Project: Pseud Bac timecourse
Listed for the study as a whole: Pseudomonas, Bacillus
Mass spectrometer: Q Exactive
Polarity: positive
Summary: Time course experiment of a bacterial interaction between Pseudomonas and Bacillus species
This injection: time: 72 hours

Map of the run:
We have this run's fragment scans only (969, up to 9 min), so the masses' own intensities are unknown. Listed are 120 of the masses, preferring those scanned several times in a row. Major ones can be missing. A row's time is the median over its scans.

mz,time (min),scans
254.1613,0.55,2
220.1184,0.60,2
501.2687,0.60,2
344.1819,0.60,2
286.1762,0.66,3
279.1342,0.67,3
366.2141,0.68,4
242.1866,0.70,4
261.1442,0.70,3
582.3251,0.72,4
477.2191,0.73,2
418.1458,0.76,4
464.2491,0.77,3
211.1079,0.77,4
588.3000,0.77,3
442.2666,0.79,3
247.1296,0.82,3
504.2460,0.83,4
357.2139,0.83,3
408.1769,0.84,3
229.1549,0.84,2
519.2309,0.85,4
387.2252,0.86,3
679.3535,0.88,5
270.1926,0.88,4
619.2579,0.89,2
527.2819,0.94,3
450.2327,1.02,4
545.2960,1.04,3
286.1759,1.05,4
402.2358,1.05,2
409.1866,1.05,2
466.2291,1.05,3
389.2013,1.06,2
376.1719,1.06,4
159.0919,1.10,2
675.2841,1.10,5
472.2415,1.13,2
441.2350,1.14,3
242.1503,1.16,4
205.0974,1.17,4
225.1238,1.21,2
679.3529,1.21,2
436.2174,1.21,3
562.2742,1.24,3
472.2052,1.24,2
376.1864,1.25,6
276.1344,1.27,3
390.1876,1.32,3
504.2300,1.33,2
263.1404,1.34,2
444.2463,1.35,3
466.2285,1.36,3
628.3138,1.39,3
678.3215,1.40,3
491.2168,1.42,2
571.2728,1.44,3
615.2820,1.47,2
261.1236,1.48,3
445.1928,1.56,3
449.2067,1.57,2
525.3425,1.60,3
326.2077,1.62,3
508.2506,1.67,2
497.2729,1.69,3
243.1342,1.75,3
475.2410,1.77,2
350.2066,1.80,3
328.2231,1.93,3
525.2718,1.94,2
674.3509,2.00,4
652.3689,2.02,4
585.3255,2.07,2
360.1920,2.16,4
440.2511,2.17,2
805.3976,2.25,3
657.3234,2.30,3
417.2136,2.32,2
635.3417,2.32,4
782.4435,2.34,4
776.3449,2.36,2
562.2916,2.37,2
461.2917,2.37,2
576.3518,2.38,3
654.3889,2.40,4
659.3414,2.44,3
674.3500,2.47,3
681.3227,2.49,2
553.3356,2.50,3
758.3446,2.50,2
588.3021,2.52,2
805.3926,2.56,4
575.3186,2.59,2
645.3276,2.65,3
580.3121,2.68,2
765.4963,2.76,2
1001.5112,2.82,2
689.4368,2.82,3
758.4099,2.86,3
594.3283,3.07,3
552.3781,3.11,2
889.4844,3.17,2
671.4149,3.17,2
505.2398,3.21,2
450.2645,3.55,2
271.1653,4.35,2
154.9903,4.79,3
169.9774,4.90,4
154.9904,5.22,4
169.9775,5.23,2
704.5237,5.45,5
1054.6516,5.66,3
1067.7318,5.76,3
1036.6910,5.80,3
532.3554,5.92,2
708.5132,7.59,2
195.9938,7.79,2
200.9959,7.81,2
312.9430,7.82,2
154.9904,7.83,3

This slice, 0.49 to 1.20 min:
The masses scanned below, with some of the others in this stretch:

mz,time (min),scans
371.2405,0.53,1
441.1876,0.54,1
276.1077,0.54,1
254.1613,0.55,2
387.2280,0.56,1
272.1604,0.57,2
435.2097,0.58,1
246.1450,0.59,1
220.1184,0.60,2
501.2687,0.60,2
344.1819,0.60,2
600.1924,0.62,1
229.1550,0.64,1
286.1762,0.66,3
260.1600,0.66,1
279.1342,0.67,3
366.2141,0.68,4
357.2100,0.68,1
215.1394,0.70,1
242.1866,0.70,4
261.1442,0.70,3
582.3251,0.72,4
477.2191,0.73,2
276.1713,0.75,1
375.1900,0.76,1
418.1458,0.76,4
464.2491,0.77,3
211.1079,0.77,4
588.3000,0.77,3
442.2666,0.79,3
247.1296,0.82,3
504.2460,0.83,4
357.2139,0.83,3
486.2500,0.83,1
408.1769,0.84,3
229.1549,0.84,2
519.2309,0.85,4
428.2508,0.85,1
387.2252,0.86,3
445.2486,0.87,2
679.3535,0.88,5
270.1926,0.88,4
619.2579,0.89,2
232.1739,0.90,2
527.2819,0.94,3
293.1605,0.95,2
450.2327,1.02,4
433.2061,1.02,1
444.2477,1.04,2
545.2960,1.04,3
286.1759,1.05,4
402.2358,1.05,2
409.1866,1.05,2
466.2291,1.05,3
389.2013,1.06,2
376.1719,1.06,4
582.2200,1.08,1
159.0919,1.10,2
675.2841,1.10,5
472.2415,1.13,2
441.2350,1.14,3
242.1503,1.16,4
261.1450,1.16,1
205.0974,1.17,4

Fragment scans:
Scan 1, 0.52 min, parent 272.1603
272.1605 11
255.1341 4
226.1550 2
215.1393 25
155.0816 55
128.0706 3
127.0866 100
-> Composition C12H22N3O4+; not identified further. Class: Polypeptides. May be an in-source fragment.
Fragment ions:
- 272.1605 precursor
- 255.1341 C12H19N2O4+ (loss of NH3)
- 215.1393 C10H19N2O3+ (loss of C2H3NO)
- 155.0816 C7H11N2O2+
- 127.0866 C6H11N2O+

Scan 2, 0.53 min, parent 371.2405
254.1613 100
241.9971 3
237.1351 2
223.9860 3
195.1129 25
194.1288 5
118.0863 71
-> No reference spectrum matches. No formula scored well. Small ions: 118.0863 C5H12NO2+.

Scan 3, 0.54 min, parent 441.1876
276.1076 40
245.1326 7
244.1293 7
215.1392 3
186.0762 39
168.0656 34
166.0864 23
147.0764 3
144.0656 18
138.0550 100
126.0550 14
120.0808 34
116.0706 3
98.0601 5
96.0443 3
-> C20H29N2O9+; most likely C20H28N2O9 as [M+H]+. No structure assigned.
Fragment ions:
- 276.1076 C11H18NO7+
- 245.1326 C19H17+
- 186.0762 C8H12NO4+
- 168.0656 C8H10NO3+
- 166.0864 C9H12NO2+
- 144.0656 C6H10NO3+
- 138.0550 C7H8NO2+
- 126.0550 C6H8NO2+
- 120.0808 C8H10N+
- 98.0601 C5H8NO+

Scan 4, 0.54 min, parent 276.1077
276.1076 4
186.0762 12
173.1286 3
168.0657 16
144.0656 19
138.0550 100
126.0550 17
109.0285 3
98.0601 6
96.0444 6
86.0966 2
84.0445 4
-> Composition C11H18NO7+; not identified further. Class: Organooxygen compounds.
Fragment ions:
- 276.1076 precursor
- 186.0762 C8H12NO4+ (loss of C3H6O3)
- 168.0657 C8H10NO3+
- 144.0656 C6H10NO3+
- 138.0550 C7H8NO2+
- 126.0550 C6H8NO2+
- 98.0601 C5H8NO+
- 96.0444 C5H6NO+
- 84.0445 C4H6NO+

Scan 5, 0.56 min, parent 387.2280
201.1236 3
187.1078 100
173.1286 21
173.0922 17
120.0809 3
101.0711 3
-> Tentative composition C22H31N2O4+.
Fragment ions:
- 187.1078 C8H15N2O3+
- 173.1286 C8H17N2O2+
- 173.0922 C7H13N2O3+

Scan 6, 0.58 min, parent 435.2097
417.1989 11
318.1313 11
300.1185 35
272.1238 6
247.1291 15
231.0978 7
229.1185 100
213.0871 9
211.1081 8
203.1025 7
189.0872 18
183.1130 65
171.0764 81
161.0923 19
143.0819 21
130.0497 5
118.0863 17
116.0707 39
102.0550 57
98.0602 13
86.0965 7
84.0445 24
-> C17H31N4O9+; most likely C17H30N4O9 as [M+H]+. No structure assigned. Class: Polypeptides.
Structure candidates for C17H30N4O9 [M+H]+, most likely first:
- CC(C)C(NC(=O)C(CCC(=O)O)NC(=O)C(NC(=O)C(N)CO)C(C)O)C(=O)O (in silico) 13%
- not listed 87%
Fragment ions:
- 417.1989 C17H29N4O8+ (loss of H2O)
- 300.1185 C12H18N3O6+
- 272.1238 C11H18N3O5+
- 247.1291 C10H19N2O5+
- 231.0978 C9H15N2O5+
- 229.1185 C10H17N2O4+
- 213.0871 C9H13N2O4+
- 211.1081 C10H15N2O3+
- 203.1025 C8H15N2O4+
- 189.0872 C7H13N2O4+
- 183.1130 C9H15N2O2+
- 171.0764 C7H11N2O3+
- 161.0923 C6H13N2O3+
- 143.0819 C6H11N2O2+
- 130.0497 C5H8NO3+
- 118.0863 C5H12NO2+
- 116.0707 C5H10NO2+
- 102.0550 C4H8NO2+
- 98.0602 C5H8NO+
- 86.0965 C5H12N+
- 84.0445 C4H6NO+

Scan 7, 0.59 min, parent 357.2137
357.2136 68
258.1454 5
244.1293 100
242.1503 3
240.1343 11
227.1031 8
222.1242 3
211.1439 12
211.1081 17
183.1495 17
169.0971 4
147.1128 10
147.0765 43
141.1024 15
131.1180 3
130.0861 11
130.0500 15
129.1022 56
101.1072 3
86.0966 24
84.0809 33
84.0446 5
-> C16H29N4O5+; most likely C16H28N4O5 as [M+H]+. No structure assigned.
Fragment ions:
- 357.2136 precursor
- 258.1454 C11H20N3O4+ (loss of C5H9NO)
- 244.1293 C10H18N3O4+
- 240.1343 C11H18N3O3+
- 227.1031 C10H15N2O4+
- 211.1439 C11H19N2O2+
- 211.1081 C10H15N2O3+
- 183.1495 C10H19N2O+
- 169.0971 C8H13N2O2+
- 147.1128 C6H15N2O2+
- 147.0765 C5H11N2O3+
- 141.1024 C7H13N2O+
- 130.0861 C6H12NO2+
- 130.0500 C5H8NO3+
- 129.1022 C6H13N2O+
- 86.0966 C5H12N+
- 84.0809 C5H10N+
- 84.0446 C4H6NO+

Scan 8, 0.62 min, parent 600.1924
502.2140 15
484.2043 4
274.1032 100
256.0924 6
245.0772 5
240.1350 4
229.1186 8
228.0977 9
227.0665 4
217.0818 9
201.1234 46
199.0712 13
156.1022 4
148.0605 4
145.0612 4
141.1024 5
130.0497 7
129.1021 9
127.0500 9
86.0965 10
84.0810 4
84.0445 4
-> C20H35N5O14P+; most likely C20H34N5O14P as [M+H]+. No structure assigned.
Fragment ions:
- 502.2140 C20H32N5O10+ (loss of H3PO4)
- 274.1032 C10H16N3O6+
- 256.0924 C10H14N3O5+
- 245.0772 C9H13N2O6+
- 240.1350 C11H18N3O3+
- 229.1186 C10H17N2O4+
- 228.0977 C9H14N3O4+
- 227.0665 C9H11N2O5+
- 217.0818 C8H13N2O5+
- 201.1234 C9H17N2O3+
- 199.0712 C8H11N2O4+
- 148.0605 C5H10NO4+
- 141.1024 C7H13N2O+
- 130.0497 C5H8NO3+
- 129.1021 C6H13N2O+
- 127.0500 C5H7N2O2+
- 86.0965 C5H12N+
- 84.0810 C5H10N+
- 84.0445 C4H6NO+

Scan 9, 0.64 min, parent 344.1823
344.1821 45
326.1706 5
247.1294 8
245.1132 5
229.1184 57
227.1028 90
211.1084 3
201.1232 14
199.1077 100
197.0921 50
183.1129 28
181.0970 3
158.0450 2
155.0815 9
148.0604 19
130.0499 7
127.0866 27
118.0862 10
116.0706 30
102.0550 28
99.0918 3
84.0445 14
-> C15H26N3O6+; most likely C15H25N3O6 as [M+H]+. No structure assigned. Class: Carboxylic acids and derivatives.
Structure candidates for C15H25N3O6 [M+H]+, most likely first:
- Pro-Glu-Val, CC(C)C(NC(=O)C(CCC(=O)O)NC(=O)C1CCCN1)C(=O)O 29%
- not listed 71%
Fragment ions:
- 344.1821 precursor
- 326.1706 C15H24N3O5+ (loss of H2O)
- 247.1294 C10H19N2O5+ (loss of C5H7NO)
- 245.1132 C10H17N2O5+ (loss of C5H9NO)
- 229.1184 C10H17N2O4+
- 227.1028 C10H15N2O4+
- 201.1232 C9H17N2O3+
- 199.1077 C9H15N2O3+
- 197.0921 C9H13N2O3+
- 183.1129 C9H15N2O2+
- 155.0815 C7H11N2O2+
- 148.0604 C5H10NO4+
- 130.0499 C5H8NO3+
- 127.0866 C6H11N2O+
- 118.0862 C5H12NO2+
- 116.0706 C5H10NO2+
- 102.0550 C4H8NO2+
- 84.0445 C4H6NO+

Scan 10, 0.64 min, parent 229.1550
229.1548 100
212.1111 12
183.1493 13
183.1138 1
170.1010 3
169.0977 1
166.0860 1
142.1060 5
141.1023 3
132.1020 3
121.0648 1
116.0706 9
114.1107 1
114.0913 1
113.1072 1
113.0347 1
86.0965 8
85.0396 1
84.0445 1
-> C11H21N2O3+; most likely C11H20N2O3 as [M+H]+. No structure assigned.
Fragment ions:
- 229.1548 precursor
- 183.1493 C10H19N2O+ (loss of CH2O2)
- 183.1138 C9H15N2O2+ (loss of C2H6O)
- 169.0977 C8H13N2O2+ (loss of C3H8O)
- 166.0860 C9H12NO2+
- 141.1023 C7H13N2O+ (loss of C4H8O2)
- 132.1020 C6H14NO2+ (loss of C5H7NO)
- 121.0648 C8H9O+
- 116.0706 C5H10NO2+
- 114.0913 C6H12NO+
- 113.1072 C6H13N2+
- 113.0347 C4H5N2O2+
- 86.0965 C5H12N+
- 85.0396 C3H5N2O+
- 84.0445 C4H6NO+

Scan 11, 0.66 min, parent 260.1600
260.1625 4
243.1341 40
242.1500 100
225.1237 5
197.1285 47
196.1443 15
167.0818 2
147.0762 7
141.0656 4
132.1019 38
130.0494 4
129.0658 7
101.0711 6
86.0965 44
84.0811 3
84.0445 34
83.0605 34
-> C11H22N3O4+; most likely C11H21N3O4 as [M+H]+. No structure assigned. Class: Carboxylic acids and derivatives.
Structure candidates for C11H21N3O4 [M+H]+, most likely first:
- Gln-Ile, CCC(C)C(NC(=O)C(N)CCC(N)=O)C(=O)O 10%
- Gln-Leu, CC(C)CC(NC(=O)C(N)CCC(N)=O)C(=O)O 6%
- not listed 84%
Fragment ions:
- 260.1625 precursor
- 243.1341 C11H19N2O4+ (loss of NH3)
- 242.1500 C11H20N3O3+ (loss of H2O)
- 225.1237 C11H17N2O3+ (loss of H2O + NH3)
- 197.1285 C10H17N2O2+ (loss of CH5NO2)
- 196.1443 C10H18N3O+ (loss of CH2O2 + H2O)
- 147.0762 C5H11N2O3+
- 141.0656 C6H9N2O2+
- 132.1019 C6H14NO2+
- 129.0658 C5H9N2O2+
- 101.0711 C4H9N2O+
- 86.0965 C5H12N+
- 84.0445 C4H6NO+
- 83.0605 C4H7N2+

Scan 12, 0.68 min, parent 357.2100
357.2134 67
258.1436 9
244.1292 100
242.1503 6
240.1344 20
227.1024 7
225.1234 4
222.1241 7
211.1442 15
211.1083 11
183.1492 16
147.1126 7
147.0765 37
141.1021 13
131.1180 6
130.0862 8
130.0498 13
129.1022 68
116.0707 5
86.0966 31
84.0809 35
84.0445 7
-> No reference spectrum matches. No formula scored well. Small ions: 147.1126 C6H15N2O2+, 147.0765 C5H11N2O3+, 141.1021 C7H13N2O+, 131.1180 C6H15N2O+, 130.0862 C6H12NO2+, 130.0498 C5H8NO3+, 129.1022 C6H13N2O+, 116.0707 C5H10NO2+, 86.0966 C5H12N+, 84.0809 C5H10N+, 84.0445 C4H6NO+.

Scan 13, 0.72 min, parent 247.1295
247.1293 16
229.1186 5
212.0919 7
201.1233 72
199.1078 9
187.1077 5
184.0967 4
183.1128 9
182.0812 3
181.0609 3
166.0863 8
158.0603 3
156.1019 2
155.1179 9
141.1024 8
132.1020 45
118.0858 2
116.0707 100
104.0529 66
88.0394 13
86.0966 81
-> Tentative composition C10H19N2O5+. This ion alone may not settle the call.
Fragment ions:
- 247.1293 precursor
- 229.1186 C10H17N2O4+ (loss of H2O)
- 212.0919 C10H14NO4+ (loss of H2O + NH3)
- 201.1233 C9H17N2O3+ (loss of CH2O2)
- 199.1078 C9H15N2O3+ (loss of CH4O2)
- 187.1077 C8H15N2O3+ (loss of C2H4O2)
- 184.0967 C9H14NO3+ (loss of CH5NO2)
- 183.1128 C9H15N2O2+ (loss of CH2O2 + H2O)
- 166.0863 C9H12NO2+
- 155.1179 C8H15N2O+ (loss of C2H4O4)
- 141.1024 C7H13N2O+
- 132.1020 C6H14NO2+
- 116.0707 C5H10NO2+
- 88.0394 C3H6NO2+
- 86.0966 C5H12N+

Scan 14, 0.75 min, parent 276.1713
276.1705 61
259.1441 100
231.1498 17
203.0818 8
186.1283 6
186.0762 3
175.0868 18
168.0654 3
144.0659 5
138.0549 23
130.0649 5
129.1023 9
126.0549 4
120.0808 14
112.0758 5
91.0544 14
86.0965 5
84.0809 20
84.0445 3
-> Composition C15H22N3O2+; not identified further.
Structure candidates for C15H21N3O2 [M+H]+, most likely first:
- 3-(4-aminobutyl)-6-benzylpiperazine-2,5-dione, NCCCCC1NC(=O)C(Cc2ccccc2)NC1=O 41%
- not listed 59%
Fragment ions:
- 276.1705 precursor
- 259.1441 C15H19N2O2+ (loss of NH3)
- 231.1498 C14H19N2O+ (loss of CH3NO)
- 203.0818 C11H11N2O2+ (loss of C4H11N)
- 186.1283 C13H16N+ (loss of C2H6N2O2)
- 175.0868 C10H11N2O+
- 138.0549 C7H8NO2+
- 130.0649 C9H8N+
- 129.1023 C6H13N2O+
- 120.0808 C8H10N+
- 112.0758 C6H10NO+
- 91.0544 C7H7+
- 86.0965 C5H12N+
- 84.0809 C5H10N+

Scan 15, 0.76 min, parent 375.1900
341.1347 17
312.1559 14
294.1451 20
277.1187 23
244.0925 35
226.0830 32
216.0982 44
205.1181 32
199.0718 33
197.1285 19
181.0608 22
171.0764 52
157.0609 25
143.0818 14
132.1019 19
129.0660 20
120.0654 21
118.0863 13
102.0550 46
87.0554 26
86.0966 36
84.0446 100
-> C15H27N4O7+; most likely C15H26N4O7 as [M+H]+. No structure assigned.
Fragment ions:
- 312.1559 C14H22N3O5+ (loss of CH5NO2)
- 294.1451 C14H20N3O4+
- 277.1187 C14H17N2O4+
- 244.0925 C9H14N3O5+
- 226.0830 C9H12N3O4+
- 216.0982 C8H14N3O4+
- 205.1181 C8H17N2O4+
- 199.0718 C8H11N2O4+
- 197.1285 C10H17N2O2+
- 181.0608 C8H9N2O3+
- 171.0764 C7H11N2O3+
- 157.0609 C6H9N2O3+
- 143.0818 C6H11N2O2+
- 132.1019 C6H14NO2+
- 129.0660 C5H9N2O2+
- 120.0654 C4H10NO3+
- 118.0863 C5H12NO2+
- 102.0550 C4H8NO2+
- 87.0554 C3H7N2O+
- 86.0966 C5H12N+
- 84.0446 C4H6NO+

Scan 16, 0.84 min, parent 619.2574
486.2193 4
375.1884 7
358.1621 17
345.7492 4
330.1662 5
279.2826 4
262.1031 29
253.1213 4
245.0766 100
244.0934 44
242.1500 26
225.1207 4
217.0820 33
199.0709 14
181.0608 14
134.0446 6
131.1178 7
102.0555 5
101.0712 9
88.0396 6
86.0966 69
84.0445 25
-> C24H39N6O13+; most likely C24H38N6O13 as [M+H]+. No structure assigned. Class: Carboxylic acids and derivatives.
Structure candidates for C24H38N6O13 [M+H]+, most likely first:
- CC(C)CC(NC(=O)C(CCC(=O)O)NC(=O)C(N)CC(=O)O)C(=O)NC(CCC(N)=O)C(=O)NC(CC(=O)O)C(=O)O (in silico) 16%
- not listed 84%
Fragment ions:
- 375.1884 C15H27N4O7+
- 358.1621 C15H24N3O7+
- 330.1662 C14H24N3O6+
- 262.1031 C9H16N3O6+
- 245.0766 C9H13N2O6+
- 244.0934 C9H14N3O5+
- 242.1500 C11H20N3O3+
- 217.0820 C8H13N2O5+
- 199.0709 C8H11N2O4+
- 181.0608 C8H9N2O3+
- 134.0446 C4H8NO4+
- 131.1178 C6H15N2O+
- 102.0555 C4H8NO2+
- 101.0712 C4H9N2O+
- 88.0396 C3H6NO2+
- 86.0966 C5H12N+
- 84.0445 C4H6NO+

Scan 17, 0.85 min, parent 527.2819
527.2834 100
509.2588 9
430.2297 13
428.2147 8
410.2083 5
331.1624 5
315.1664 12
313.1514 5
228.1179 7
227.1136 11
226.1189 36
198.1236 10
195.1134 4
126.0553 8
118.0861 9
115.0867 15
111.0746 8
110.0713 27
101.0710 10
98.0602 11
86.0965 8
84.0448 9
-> C23H39N6O8+; most likely C23H38N6O8 as [M+H]+. No structure assigned. Class: Polypeptides.
Structure candidates for C23H38N6O8 [M+H]+, most likely first:
- CC(C)C(NC(=O)C(CO)NC(=O)C(CCC(N)=O)NC(=O)C1CCCN1C(=O)C1CCCN1)C(=O)O (in silico) 21%
- not listed 79%
Fragment ions:
- 527.2834 precursor
- 430.2297 C18H32N5O7+ (loss of C5H7NO)
- 428.2147 C18H30N5O7+ (loss of C5H9NO)
- 331.1624 C13H23N4O6+
- 315.1664 C13H23N4O5+
- 313.1514 C13H21N4O5+
- 226.1189 C10H16N3O3+
- 198.1236 C9H16N3O2+
- 195.1134 C10H15N2O2+
- 126.0553 C6H8NO2+
- 118.0861 C5H12NO2+
- 115.0867 C5H11N2O+
- 110.0713 C5H8N3+
- 101.0710 C4H9N2O+
- 98.0602 C5H8NO+
- 86.0965 C5H12N+
- 84.0448 C4H6NO+

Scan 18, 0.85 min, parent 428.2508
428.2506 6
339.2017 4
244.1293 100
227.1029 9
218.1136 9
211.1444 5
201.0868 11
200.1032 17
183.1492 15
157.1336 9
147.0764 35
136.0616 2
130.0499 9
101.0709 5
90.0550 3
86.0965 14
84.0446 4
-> C19H34N5O6+; most likely C19H33N5O6 as [M+H]+. No structure assigned. Class: Polypeptides.
Structure candidates for C19H33N5O6 [M+H]+, most likely first:
- CCC(C)C(NC(=O)C(C)N)C(=O)N1CCCC1C(=O)NC(CCC(N)=O)C(=O)O (in silico) 10%
- CC(C)CC(NC(=O)C(C)N)C(=O)N1CCCC1C(=O)NC(CCC(N)=O)C(=O)O (in silico) 7%
- not listed 83%
Fragment ions:
- 428.2506 precursor
- 244.1293 C10H18N3O4+
- 227.1029 C10H15N2O4+
- 218.1136 C8H16N3O4+
- 211.1444 C11H19N2O2+
- 201.0868 C8H13N2O4+
- 200.1032 C8H14N3O3+
- 183.1492 C10H19N2O+
- 157.1336 C8H17N2O+
- 147.0764 C5H11N2O3+
- 130.0499 C5H8NO3+
- 101.0709 C4H9N2O+
- 86.0965 C5H12N+

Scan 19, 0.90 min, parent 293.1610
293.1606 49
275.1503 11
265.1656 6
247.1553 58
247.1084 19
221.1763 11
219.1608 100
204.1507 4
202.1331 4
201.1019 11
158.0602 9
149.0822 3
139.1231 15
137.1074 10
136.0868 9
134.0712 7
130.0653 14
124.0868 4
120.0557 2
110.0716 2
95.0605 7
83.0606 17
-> Level 4: C14H20N4O3 | [M+H]+.
Fragment ions:
- 293.1606 precursor
- 275.1503 C14H19N4O2+ (loss of H2O)
- 265.1656 C13H21N4O2+ (loss of CO)
- 247.1553 C13H19N4O+ (loss of CH2O2)
- 247.1084 C13H15N2O3+ (loss of CH6N2)
- 221.1763 C12H21N4+ (loss of C2O3)
- 219.1608 C12H19N4+ (loss of C2H2O3)
- 201.1019 C12H13N2O+ (loss of C2H8N2O2)
- 158.0602 C10H8NO+
- 139.1231 C8H15N2+
- 137.1074 C8H13N2+
- 136.0868 C7H10N3+
- 134.0712 C7H8N3+
- 130.0653 C9H8N+
- 95.0605 C5H7N2+
- 83.0606 C4H7N2+

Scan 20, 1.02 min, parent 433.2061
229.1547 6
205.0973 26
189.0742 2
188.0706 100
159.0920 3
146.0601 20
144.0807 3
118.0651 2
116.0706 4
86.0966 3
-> C21H29N4O6+; most likely C21H28N4O6 as [M+H]+. No structure assigned.
Fragment ions:
- 229.1547 C11H21N2O3+
- 205.0973 C11H13N2O2+
- 188.0706 C11H10NO2+
- 146.0601 C9H8NO+
- 116.0706 C5H10NO2+

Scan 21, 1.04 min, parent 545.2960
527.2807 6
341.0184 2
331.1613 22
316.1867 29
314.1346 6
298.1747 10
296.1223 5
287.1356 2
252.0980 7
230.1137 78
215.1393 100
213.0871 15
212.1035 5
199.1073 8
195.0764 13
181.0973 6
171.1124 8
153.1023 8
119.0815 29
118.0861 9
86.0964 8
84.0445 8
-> C23H41N6O9+; most likely C23H40N6O9 as [M+H]+. No structure assigned. Class: Carboxylic acids and derivatives.
Structure candidates for C23H40N6O9 [M+H]+, most likely first:
- CC(C)C(NC(=O)C1CCCN1C(=O)C(NC(=O)C(CCC(N)=O)NC(=O)C(N)C(C)O)C(C)O)C(=O)O (in silico) 22%
- not listed 78%
Fragment ions:
- 527.2807 C23H39N6O8+ (loss of H2O)
- 331.1613 C13H23N4O6+
- 316.1867 C14H26N3O5+
- 314.1346 C13H20N3O6+
- 252.0980 C11H14N3O4+
- 230.1137 C9H16N3O4+
- 215.1393 C10H19N2O3+
- 213.0871 C9H13N2O4+
- 212.1035 C9H14N3O3+
- 199.1073 C9H15N2O3+
- 195.0764 C9H11N2O3+
- 181.0973 C9H13N2O2+
- 171.1124 C8H15N2O2+
- 153.1023 C8H13N2O+
- 119.0815 C4H11N2O2+
- 118.0861 C5H12NO2+
- 86.0964 C5H12N+
- 84.0445 C4H6NO+

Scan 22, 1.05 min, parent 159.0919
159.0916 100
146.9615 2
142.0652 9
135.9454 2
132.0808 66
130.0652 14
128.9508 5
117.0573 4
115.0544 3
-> C10H11N2+; most likely C10H10N2 as [M+H]+. No structure assigned.
Structure candidates for C10H10N2 [M+H]+, most likely first:
- 1,2,3,4-tetrahydropyrrolo[2,3-b]indole, c1ccc2c3c([nH]c2c1)NCC3 15%
- not listed 85%
Fragment ions:
- 159.0916 precursor
- 142.0652 C10H8N+ (loss of NH3)
- 132.0808 C9H10N+ (loss of HCN)
- 130.0652 C9H8N+ (loss of CH3N)
- 115.0544 C9H7+ (loss of CH4N2)

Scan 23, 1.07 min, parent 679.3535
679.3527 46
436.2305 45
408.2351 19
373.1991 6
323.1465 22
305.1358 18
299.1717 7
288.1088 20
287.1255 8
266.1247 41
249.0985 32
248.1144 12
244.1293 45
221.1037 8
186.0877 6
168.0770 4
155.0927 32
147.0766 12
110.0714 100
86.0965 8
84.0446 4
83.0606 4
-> C29H47N10O9+; most likely C29H46N10O9 as [M+H]+. No structure assigned. Class: Polypeptides.
Structure candidates for C29H46N10O9 [M+H]+, most likely first:
- CC(C)CC(NC(=O)CNC(=O)C(CCC(N)=O)NC(=O)C(N)Cc1cnc[nH]1)C(=O)N1CCCC1C(=O)NC(CCC(N)=O)C(=O)O 42%
- CCC(C)C(NC(=O)CNC(=O)C(CCC(N)=O)NC(=O)C(N)Cc1cnc[nH]1)C(=O)N1CCCC1C(=O)NC(CCC(N)=O)C(=O)O (in silico) 5%
- not listed 53%
Fragment ions:
- 679.3527 precursor
- 373.1991 C18H25N6O3+
- 323.1465 C13H19N6O4+
- 305.1358 C13H17N6O3+
- 299.1717 C13H23N4O4+
- 287.1255 C13H15N6O2+
- 266.1247 C11H16N5O3+
- 249.0985 C11H13N4O3+
- 248.1144 C11H14N5O2+
- 244.1293 C10H18N3O4+
- 221.1037 C10H13N4O2+
- 186.0877 C7H12N3O3+
- 168.0770 C7H10N3O2+
- 155.0927 C6H11N4O+
- 147.0766 C5H11N2O3+
- 110.0714 C5H8N3+
- 86.0965 C5H12N+

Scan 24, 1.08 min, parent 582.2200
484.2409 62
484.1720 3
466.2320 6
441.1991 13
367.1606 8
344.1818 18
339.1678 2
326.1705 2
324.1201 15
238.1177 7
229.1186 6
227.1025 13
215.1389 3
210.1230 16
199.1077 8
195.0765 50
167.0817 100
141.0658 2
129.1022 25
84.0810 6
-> C21H37N5O12P+; most likely C21H36N5O12P as [M+H]+. No structure assigned.
Fragment ions:
- 484.2409 C21H34N5O8+ (loss of H3PO4)
- 466.2320 C19H37N3O8P+
- 441.1991 C19H29N4O8+
- 344.1818 C15H26N3O6+
- 229.1186 C10H17N2O4+
- 227.1025 C10H15N2O4+
- 210.1230 C10H16N3O2+
- 199.1077 C9H15N2O3+
- 195.0765 C9H11N2O3+
- 167.0817 C8H11N2O2+
- 129.1022 C6H13N2O+
- 84.0810 C5H10N+

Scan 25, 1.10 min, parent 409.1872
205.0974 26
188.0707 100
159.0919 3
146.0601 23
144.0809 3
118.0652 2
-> Composition C22H25N4O4+; not identified further. Class: Indoles and derivatives.
Fragment ions:
- 205.0974 C11H13N2O2+
- 188.0707 C11H10NO2+
- 146.0601 C9H8NO+

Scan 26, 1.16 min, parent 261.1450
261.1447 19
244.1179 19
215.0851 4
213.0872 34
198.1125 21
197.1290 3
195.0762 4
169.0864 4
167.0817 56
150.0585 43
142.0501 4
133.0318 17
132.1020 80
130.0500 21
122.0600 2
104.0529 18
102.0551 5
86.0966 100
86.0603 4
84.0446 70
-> Tentative: gamma-Glutamylleucine (C11H20N2O5, [M+H]+), CC(C)CC(NC(=O)CCC(N)C(=O)O)C(=O)O, or a close isomer.
Fragment ions:
- 261.1447 precursor
- 244.1179 C11H18NO5+ (loss of NH3)
- 198.1125 C10H16NO3+ (loss of CH5NO2)
- 142.0501 C6H8NO3+
- 132.1020 C6H14NO2+
- 130.0500 C5H8NO3+
- 102.0551 C4H8NO2+
- 86.0966 C5H12N+
- 86.0603 C4H8NO+
- 84.0446 C4H6NO+

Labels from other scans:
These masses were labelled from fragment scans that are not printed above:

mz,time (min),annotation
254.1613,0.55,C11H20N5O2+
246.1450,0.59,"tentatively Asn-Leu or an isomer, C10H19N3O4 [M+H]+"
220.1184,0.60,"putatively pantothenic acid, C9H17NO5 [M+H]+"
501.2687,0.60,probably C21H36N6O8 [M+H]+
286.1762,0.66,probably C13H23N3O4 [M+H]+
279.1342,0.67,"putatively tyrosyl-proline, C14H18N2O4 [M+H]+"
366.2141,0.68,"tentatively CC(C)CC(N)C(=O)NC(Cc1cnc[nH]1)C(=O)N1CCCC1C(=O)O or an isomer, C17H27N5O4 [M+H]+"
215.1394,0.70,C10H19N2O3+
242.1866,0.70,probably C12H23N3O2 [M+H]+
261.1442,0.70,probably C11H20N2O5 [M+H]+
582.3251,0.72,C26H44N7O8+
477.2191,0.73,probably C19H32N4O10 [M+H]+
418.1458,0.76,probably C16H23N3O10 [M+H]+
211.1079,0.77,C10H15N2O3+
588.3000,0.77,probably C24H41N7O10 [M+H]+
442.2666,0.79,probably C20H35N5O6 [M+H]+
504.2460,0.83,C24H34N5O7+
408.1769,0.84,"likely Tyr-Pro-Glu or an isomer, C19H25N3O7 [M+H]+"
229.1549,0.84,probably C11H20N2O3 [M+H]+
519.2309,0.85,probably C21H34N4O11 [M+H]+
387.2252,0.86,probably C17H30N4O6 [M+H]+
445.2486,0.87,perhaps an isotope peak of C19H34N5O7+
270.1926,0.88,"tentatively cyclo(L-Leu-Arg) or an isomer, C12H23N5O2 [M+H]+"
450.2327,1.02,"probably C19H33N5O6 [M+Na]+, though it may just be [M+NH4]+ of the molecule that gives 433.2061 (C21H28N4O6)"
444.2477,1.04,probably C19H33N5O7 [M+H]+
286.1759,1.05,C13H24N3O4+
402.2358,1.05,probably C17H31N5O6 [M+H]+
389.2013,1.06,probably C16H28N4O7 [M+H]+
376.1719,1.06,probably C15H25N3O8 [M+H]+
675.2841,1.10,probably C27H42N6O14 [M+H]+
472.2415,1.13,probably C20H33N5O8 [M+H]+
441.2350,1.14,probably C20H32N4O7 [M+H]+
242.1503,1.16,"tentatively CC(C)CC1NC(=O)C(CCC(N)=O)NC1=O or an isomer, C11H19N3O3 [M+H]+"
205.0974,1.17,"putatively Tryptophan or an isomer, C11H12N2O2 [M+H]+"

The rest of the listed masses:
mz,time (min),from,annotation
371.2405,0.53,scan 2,not assigned
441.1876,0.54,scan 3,probably C20H28N2O9 [M+H]+
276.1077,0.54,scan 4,C11H18NO7+
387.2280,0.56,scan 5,tentatively C22H31N2O4+
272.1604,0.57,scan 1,C12H22N3O4+
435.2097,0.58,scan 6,probably C17H30N4O9 [M+H]+
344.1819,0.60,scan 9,probably C15H25N3O6 [M+H]+
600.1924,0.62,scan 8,probably C20H34N5O14P [M+H]+
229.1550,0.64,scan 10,probably C11H20N2O3 [M+H]+
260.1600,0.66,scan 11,probably C11H21N3O4 [M+H]+
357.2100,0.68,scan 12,not assigned
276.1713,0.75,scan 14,C15H22N3O2+
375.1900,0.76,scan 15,probably C15H26N4O7 [M+H]+
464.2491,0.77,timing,probably [M+Na]+ of the molecule that gives 442.2666 (C20H35N5O6)
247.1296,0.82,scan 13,tentatively C10H19N2O5+
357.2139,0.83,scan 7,probably C16H28N4O5 [M+H]+
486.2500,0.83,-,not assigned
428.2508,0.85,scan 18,probably C19H33N5O6 [M+H]+
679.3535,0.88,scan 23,probably C29H46N10O9 [M+H]+
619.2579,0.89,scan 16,probably C24H38N6O13 [M+H]+
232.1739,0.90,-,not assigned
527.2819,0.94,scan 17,probably C23H38N6O8 [M+H]+
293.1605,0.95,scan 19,probably C14H20N4O3 [M+H]+
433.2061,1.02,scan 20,probably C21H28N4O6 [M+H]+
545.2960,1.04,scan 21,probably C23H40N6O9 [M+H]+
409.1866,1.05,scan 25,C22H25N4O4+
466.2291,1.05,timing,probably [M+Na]+ of the molecule that gives 444.2477 (C19H33N5O7)
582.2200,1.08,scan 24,probably C21H36N5O12P [M+H]+
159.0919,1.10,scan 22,probably C10H10N2 [M+H]+
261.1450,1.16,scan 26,"tentatively gamma-Glutamylleucine or an isomer, C11H20N2O5 [M+H]+"

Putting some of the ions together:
- At 0.79 min, 2 masses probably come from one molecule, C20H35N5O6: 442.2666 [M+H]+ and 464.2491 [M+Na]+.
- At 1.04 min, 2 masses probably come from one molecule, C19H33N5O7: 444.2477 [M+H]+ and 466.2291 [M+Na]+.